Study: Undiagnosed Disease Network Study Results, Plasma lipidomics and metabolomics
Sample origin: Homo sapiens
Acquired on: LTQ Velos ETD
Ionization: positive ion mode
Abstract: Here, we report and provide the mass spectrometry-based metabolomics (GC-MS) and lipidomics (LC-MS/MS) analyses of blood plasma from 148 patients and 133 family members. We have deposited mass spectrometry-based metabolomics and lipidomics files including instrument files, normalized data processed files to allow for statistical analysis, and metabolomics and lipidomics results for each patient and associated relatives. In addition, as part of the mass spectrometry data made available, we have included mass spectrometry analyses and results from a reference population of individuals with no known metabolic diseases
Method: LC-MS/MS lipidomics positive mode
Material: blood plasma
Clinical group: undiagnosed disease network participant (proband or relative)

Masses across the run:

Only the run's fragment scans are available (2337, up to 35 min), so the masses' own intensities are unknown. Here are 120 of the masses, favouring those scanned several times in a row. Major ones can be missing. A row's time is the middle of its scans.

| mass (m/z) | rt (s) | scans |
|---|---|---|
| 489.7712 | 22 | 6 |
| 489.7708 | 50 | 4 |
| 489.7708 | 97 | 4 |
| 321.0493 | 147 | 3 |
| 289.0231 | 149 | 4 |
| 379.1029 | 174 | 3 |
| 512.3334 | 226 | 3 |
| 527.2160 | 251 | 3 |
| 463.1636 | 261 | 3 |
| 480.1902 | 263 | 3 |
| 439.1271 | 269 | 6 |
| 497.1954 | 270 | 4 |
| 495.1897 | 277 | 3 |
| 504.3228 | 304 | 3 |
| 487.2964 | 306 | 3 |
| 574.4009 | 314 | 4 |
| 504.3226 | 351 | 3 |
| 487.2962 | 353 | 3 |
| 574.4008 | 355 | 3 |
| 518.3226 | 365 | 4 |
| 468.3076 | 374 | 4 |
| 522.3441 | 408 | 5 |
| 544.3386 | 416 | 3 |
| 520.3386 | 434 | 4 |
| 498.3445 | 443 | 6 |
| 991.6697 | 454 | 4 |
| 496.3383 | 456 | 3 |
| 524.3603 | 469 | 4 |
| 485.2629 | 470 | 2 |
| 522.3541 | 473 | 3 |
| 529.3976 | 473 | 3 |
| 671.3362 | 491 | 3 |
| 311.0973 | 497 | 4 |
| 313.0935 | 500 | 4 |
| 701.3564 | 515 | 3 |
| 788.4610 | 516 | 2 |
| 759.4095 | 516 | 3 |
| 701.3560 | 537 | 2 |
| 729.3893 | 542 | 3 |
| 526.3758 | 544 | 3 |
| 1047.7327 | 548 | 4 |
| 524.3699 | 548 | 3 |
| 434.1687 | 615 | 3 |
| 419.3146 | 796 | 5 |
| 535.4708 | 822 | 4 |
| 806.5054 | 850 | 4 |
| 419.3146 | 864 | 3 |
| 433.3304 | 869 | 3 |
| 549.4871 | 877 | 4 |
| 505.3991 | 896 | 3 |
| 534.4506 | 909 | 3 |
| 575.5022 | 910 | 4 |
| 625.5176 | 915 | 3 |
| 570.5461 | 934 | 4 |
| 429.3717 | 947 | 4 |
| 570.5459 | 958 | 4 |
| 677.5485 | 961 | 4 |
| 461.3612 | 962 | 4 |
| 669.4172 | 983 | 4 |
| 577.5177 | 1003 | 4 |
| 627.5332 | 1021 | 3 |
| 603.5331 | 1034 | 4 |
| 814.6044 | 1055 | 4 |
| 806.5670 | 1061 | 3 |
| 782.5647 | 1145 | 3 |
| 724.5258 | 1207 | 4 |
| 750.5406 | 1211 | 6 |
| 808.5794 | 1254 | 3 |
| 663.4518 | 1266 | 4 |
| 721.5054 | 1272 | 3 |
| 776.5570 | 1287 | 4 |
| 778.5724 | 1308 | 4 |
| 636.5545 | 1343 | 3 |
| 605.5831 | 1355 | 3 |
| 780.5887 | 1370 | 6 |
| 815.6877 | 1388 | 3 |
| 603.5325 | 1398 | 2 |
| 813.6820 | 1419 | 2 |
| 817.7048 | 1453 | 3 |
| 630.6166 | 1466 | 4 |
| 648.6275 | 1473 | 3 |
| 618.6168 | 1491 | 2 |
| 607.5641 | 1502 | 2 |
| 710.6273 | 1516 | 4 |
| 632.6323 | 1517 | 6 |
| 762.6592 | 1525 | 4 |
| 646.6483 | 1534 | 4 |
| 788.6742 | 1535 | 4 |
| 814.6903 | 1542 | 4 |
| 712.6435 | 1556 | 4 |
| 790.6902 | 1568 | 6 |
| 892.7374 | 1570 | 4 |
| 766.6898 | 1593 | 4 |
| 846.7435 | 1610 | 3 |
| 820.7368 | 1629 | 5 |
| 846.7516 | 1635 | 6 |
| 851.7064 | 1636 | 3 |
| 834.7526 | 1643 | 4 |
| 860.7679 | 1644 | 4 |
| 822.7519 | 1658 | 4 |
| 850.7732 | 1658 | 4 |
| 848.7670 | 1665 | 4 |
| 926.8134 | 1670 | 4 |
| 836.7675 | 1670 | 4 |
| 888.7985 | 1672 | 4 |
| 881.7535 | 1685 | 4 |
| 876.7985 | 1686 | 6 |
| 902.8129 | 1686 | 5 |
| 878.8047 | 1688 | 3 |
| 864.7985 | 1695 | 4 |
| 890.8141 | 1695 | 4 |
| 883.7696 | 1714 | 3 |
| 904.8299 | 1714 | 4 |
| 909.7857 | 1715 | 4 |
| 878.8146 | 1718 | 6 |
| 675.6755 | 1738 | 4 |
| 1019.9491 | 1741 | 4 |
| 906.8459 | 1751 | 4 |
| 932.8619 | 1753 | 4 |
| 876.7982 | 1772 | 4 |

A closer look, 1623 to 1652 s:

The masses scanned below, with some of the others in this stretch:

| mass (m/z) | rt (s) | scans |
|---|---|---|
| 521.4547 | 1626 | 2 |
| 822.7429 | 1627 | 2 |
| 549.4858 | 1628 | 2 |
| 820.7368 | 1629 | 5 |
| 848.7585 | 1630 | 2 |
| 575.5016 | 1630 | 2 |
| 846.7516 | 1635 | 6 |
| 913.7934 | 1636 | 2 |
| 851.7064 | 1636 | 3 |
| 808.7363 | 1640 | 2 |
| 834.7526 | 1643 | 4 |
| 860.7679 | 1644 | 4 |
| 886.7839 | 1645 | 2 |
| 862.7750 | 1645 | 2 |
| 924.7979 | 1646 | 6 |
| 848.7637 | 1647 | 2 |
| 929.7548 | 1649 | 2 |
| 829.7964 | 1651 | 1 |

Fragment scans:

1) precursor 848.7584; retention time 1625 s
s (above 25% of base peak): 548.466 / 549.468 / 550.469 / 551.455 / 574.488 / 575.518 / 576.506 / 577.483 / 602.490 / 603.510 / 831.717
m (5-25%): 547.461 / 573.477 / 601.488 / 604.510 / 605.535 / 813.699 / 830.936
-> Ion formula C53H100NO6+; adduct and structure open. What was isolated is the M+2 isotope of that ion.

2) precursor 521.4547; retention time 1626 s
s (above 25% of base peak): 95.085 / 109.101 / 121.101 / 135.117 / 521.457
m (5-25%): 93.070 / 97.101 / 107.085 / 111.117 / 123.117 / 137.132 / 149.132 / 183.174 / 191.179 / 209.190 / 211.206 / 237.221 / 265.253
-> Ion formula C33H61O4+; adduct and structure open. (p = 1.00). Class: Glycerolipids.
Annotated peaks: 93.070 = C7H9+; 95.085 = C7H11+; 97.101 = C7H13+; 107.085 = C8H11+; 109.101 = C8H13+; 111.117 = C8H15+; 121.101 = C9H13+; 123.117 = C9H15+; 135.117 = C10H15+; 137.132 = C10H17+; 149.132 = C11H17+; 183.174 = C12H23O+; 191.179 = C14H23+; 209.190 = C14H25O+; 211.206 = C14H27O+; 237.221 = C16H29O+; 265.253 = C18H33O+; 521.457 = C33H61O4+ precursor

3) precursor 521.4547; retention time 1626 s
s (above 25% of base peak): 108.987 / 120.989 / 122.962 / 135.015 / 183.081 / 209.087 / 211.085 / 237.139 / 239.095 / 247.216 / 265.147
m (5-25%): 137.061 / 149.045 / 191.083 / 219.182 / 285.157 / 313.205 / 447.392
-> Ion formula C33H61O4+; adduct and structure open. A better scan would help confirm this. Much of the strong signal is not assigned to this ion.

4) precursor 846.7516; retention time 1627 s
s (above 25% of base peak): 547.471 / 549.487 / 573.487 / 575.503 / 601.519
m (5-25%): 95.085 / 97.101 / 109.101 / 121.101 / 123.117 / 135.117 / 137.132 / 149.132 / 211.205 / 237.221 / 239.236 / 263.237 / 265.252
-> Level 3: TG 50:3 | C53H96O6 | [M+NH4]+.
Annotated peaks: 95.085 = C7H11+; 97.101 = C7H13+; 109.101 = C8H13+; 121.101 = C9H13+; 123.117 = C9H15+; 135.117 = C10H15+; 137.132 = C10H17+; 149.132 = C11H17+; 211.205 = C14H27O+; 237.221 = C16H29O+; 239.236 = C16H31O+; 263.237 = C18H31O+; 265.252 = C18H33O+; 547.471 = C35H63O4+; 549.487 = C35H65O4+; 573.487 = C37H65O4+; 575.503 = C37H67O4+; 601.519 = C39H69O4+

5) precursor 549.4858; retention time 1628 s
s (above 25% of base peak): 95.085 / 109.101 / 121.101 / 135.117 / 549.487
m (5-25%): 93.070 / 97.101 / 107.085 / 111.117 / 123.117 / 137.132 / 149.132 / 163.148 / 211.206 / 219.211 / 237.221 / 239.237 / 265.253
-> Ion formula C35H65O4+; adduct and structure open. (p = 0.99). Class: Glycerolipids.
Annotated peaks: 93.070 = C7H9+; 95.085 = C7H11+; 97.101 = C7H13+; 107.085 = C8H11+; 109.101 = C8H13+; 111.117 = C8H15+; 121.101 = C9H13+; 123.117 = C9H15+; 135.117 = C10H15+; 137.132 = C10H17+; 149.132 = C11H17+; 163.148 = C12H19+; 211.206 = C14H27O+; 219.211 = C16H27+; 237.221 = C16H29O+; 239.237 = C16H31O+; 265.253 = C18H33O+; 549.487 = C35H65O4+ precursor

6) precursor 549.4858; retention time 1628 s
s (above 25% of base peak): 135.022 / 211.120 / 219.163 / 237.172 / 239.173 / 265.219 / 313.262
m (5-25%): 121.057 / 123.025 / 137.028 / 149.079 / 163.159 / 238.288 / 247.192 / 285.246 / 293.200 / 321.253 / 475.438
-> Ion formula C35H65O4+; adduct and structure open. A better scan would help confirm this. Much of the strong signal is not assigned to this ion.

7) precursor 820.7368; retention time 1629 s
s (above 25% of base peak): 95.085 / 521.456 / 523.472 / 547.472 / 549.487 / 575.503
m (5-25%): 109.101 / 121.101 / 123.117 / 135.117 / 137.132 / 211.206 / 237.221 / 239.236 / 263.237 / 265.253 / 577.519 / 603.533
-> Lipid: TG 48:2 (C51H94O6, [M+NH4]+).
Annotated peaks: 95.085 = C7H11+; 109.101 = C8H13+; 121.101 = C9H13+; 123.117 = C9H15+; 135.117 = C10H15+; 137.132 = C10H17+; 211.206 = C14H27O+; 237.221 = C16H29O+; 239.236 = C16H31O+; 263.237 = C18H31O+; 265.253 = C18H33O+; 521.456 = C33H61O4+; 523.472 = C33H63O4+; 547.472 = C35H63O4+; 549.487 = C35H65O4+; 575.503 = C37H67O4+; 577.519 = C37H69O4+; 603.533 = C39H71O4+

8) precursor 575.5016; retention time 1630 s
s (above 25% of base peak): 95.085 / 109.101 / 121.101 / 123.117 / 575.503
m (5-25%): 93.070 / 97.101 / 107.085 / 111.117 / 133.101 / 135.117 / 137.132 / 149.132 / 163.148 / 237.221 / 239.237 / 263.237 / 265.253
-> Ion formula C37H67O4+; adduct and structure open. (p = 0.99). Class: Glycerolipids.
Annotated peaks: 93.070 = C7H9+; 95.085 = C7H11+; 97.101 = C7H13+; 107.085 = C8H11+; 109.101 = C8H13+; 111.117 = C8H15+; 121.101 = C9H13+; 123.117 = C9H15+; 133.101 = C10H13+; 135.117 = C10H15+; 137.132 = C10H17+; 149.132 = C11H17+; 163.148 = C12H19+; 237.221 = C16H29O+; 239.237 = C16H31O+; 263.237 = C18H31O+; 265.253 = C18H33O+; 575.503 = C37H67O4+ precursor

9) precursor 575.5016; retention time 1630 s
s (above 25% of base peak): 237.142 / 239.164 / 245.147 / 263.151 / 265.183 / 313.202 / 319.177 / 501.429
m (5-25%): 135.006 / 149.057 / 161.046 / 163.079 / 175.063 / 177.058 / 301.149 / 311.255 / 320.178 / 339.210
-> Ion formula C37H67O4+; adduct and structure open. A better scan would help confirm this. Much of the strong signal is not assigned to this ion.

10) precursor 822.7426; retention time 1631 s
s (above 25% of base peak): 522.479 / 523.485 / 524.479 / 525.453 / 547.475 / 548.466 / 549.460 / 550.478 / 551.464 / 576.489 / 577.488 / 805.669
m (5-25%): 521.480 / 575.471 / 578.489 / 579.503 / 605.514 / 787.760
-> Ion formula probably C51H98NO6+. What was isolated is the M+2 isotope of that ion.

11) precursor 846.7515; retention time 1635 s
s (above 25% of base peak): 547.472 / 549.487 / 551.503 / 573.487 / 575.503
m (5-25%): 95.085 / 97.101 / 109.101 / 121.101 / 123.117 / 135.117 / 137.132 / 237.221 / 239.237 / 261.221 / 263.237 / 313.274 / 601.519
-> triacylglycerol; TG 50:3; C53H96O6; [M+NH4]+. Only the total of carbons and double bonds is known.
Annotated peaks: 95.085 = C7H11+; 97.101 = C7H13+; 109.101 = C8H13+; 121.101 = C9H13+; 123.117 = C9H15+; 135.117 = C10H15+; 137.132 = C10H17+; 237.221 = C16H29O+; 239.237 = C16H31O+; 261.221 = C18H29O+; 263.237 = C18H31O+; 313.274 = C19H37O3+; 547.472 = C35H63O4+; 549.487 = C35H65O4+; 551.503 = C35H67O4+; 573.487 = C37H65O4+; 575.503 = C37H67O4+; 601.519 = C39H69O4+

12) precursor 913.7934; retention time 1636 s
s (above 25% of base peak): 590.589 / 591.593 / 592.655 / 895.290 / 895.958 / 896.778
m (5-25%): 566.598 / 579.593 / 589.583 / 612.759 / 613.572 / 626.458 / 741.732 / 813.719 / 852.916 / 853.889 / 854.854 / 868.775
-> Ion formula C57H105N2O6+; adduct and structure open. Another ion of the same compound would help confirm this.

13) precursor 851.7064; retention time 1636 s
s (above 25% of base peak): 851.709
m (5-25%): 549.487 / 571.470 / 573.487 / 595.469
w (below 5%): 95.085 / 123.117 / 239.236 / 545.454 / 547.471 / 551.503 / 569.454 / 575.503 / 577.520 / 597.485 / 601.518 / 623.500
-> Comes out with scan 4, and the two masses fit one molecule, C53H96O6, as [M+NH4]+ there and [M+Na]+ here. That would make the ion C53H96NaO6+.
Annotated peaks: 95.085 = C7H11+; 123.117 = C9H15+; 239.236 = C16H31O+; 549.487 = C35H65O4+; 575.503 = C37H67O4+; 577.520 = C37H69O4+; 595.469 = C37H64NaO4+; 601.518 = C39H69O4+; 623.500 = C39H68NaO4+; 851.709 = C53H96NaO6+ precursor

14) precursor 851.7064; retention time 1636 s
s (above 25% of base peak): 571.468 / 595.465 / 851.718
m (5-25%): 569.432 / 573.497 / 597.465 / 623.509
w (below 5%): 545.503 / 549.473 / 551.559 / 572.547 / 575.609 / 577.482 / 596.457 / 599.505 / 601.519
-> Comes out with scan 4, and the two masses fit one molecule, C53H96O6, as [M+NH4]+ there and [M+Na]+ here. That would make the ion C53H96NaO6+.

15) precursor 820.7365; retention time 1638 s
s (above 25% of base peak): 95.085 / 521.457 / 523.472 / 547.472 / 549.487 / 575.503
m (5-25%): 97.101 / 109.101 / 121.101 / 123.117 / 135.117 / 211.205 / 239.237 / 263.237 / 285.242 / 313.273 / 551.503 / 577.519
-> [M+NH4]+ of TG 48:2, C51H94O6 (rule-based lipid annotation).
Annotated peaks: 95.085 = C7H11+; 97.101 = C7H13+; 109.101 = C8H13+; 121.101 = C9H13+; 123.117 = C9H15+; 135.117 = C10H15+; 211.205 = C14H27O+; 239.237 = C16H31O+; 263.237 = C18H31O+; 285.242 = C17H33O3+; 313.273 = C19H37O3+; 521.457 = C33H61O4+; 523.472 = C33H63O4+; 547.472 = C35H63O4+; 549.487 = C35H65O4+; 551.503 = C35H67O4+; 575.503 = C37H67O4+; 577.519 = C37H69O4+

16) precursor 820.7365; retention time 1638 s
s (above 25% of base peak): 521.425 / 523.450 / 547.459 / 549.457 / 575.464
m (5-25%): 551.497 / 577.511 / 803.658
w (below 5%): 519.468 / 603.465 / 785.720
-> Ion formula probably C51H98NO6+. Much of the strong signal is not assigned to this ion.

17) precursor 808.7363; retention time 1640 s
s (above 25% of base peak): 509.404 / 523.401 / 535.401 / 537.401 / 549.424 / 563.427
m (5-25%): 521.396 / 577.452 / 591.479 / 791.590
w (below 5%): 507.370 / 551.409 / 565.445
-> Ion formula C50H98NO6+; adduct and structure open. A better scan would help confirm this. Much of the strong signal is not assigned to this ion.

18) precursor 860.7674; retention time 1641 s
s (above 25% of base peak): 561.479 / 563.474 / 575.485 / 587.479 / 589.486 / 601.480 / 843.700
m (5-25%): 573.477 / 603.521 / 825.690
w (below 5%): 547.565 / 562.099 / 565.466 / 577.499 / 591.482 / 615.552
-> Ion formula probably C54H102NO6+. Much of the strong signal is not assigned to this ion.

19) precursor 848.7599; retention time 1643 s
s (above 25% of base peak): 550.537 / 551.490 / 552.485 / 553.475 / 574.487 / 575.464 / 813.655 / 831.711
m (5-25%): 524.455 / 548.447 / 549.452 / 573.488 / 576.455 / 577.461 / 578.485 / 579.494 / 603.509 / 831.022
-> Ion formula probably C53H100NO6+. What was isolated is the M+2 isotope of that ion.

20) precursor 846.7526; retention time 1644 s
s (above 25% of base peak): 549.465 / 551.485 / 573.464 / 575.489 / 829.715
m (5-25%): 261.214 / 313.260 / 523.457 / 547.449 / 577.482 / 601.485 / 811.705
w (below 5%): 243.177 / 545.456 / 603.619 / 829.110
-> Ion formula C53H100NO6+; adduct and structure open. Much of the strong signal is not assigned to this ion.

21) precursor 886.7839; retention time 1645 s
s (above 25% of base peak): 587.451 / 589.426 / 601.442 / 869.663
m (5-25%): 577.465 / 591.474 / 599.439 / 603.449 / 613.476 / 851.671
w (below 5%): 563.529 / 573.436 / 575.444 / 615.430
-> Ion formula probably C56H104NO6+. A better scan would help confirm this. Much of the strong signal is not assigned to this ion.

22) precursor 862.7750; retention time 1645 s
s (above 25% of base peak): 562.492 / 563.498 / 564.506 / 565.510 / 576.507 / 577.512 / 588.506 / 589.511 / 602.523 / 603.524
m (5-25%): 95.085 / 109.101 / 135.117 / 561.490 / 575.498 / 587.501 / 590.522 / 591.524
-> Ion formula probably C54H102NO6+. What was isolated is the M+2 isotope of that ion.

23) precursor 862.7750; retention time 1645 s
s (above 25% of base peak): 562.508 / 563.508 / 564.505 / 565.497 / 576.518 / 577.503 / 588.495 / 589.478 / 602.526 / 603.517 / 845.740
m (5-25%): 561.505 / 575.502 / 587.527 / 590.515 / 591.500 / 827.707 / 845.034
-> Ion formula C54H102NO6+; adduct and structure open. What was isolated is the M+2 isotope of that ion.

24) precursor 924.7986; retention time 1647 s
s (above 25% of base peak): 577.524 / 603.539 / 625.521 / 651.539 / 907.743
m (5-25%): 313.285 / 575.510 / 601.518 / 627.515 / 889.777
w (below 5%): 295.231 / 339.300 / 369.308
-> Ion formula probably C59H106NO6+.

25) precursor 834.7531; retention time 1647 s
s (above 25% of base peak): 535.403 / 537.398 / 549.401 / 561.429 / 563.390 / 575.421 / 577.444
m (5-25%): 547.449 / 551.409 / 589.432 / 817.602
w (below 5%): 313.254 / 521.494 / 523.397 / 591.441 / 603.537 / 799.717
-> Ion formula C52H100NO6+; adduct and structure open. A better scan would help confirm this. Much of the strong signal is not assigned to this ion.

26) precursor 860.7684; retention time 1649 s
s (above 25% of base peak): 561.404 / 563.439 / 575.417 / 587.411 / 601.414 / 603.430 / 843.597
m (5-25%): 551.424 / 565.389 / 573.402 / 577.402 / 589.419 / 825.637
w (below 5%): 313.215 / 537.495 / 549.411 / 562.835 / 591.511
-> Ion formula probably C54H102NO6+. Much of the strong signal is not assigned to this ion.

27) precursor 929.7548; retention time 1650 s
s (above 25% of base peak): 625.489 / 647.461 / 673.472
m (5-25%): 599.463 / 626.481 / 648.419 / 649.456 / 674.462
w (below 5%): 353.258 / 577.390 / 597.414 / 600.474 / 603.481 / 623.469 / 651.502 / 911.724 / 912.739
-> Ion formula probably C59H102NaO6+.
Annotated peaks: 599.463 = C36H64NaO5+; 647.461 = C40H64NaO5+

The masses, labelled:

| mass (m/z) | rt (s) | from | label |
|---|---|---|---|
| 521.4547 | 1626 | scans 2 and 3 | C33H61O4+ |
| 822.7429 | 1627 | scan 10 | perhaps an isotope peak of C51H98NO6+ |
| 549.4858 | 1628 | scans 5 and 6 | C35H65O4+ |
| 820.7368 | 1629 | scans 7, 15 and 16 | TG 48:2, C51H94O6 [M+NH4]+ |
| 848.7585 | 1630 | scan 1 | perhaps an isotope peak of C53H100NO6+ |
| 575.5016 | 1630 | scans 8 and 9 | C37H67O4+ |
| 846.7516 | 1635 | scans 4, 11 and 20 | TG 50:3, C53H96O6 [M+NH4]+ |
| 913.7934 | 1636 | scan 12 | probably C57H105N2O6+ |
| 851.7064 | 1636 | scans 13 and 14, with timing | probably [M+Na]+ of the molecule that gives 846.7516 (TG 50:3) |
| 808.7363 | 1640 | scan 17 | probably C50H98NO6+ (the spectrum may be mixed) |
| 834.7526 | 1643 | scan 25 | probably C52H100NO6+ (the spectrum may be mixed) |
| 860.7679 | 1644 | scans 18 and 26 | tentatively C54H102NO6+ (the spectrum may be mixed) |
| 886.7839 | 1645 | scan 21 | tentatively C56H104NO6+ (the spectrum may be mixed) |
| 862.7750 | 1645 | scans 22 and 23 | perhaps an isotope peak of C54H102NO6+ |
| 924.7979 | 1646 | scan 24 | tentatively C59H106NO6+ |
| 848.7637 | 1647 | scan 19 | perhaps an isotope peak of C53H100NO6+ |
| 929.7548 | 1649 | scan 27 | tentatively C59H102NaO6+ |
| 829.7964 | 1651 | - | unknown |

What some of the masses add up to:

- At 1635 s, 2 masses probably come from one molecule, TG 50:3 (C53H96O6): 846.7516 [M+NH4]+ and 851.7064 [M+Na]+.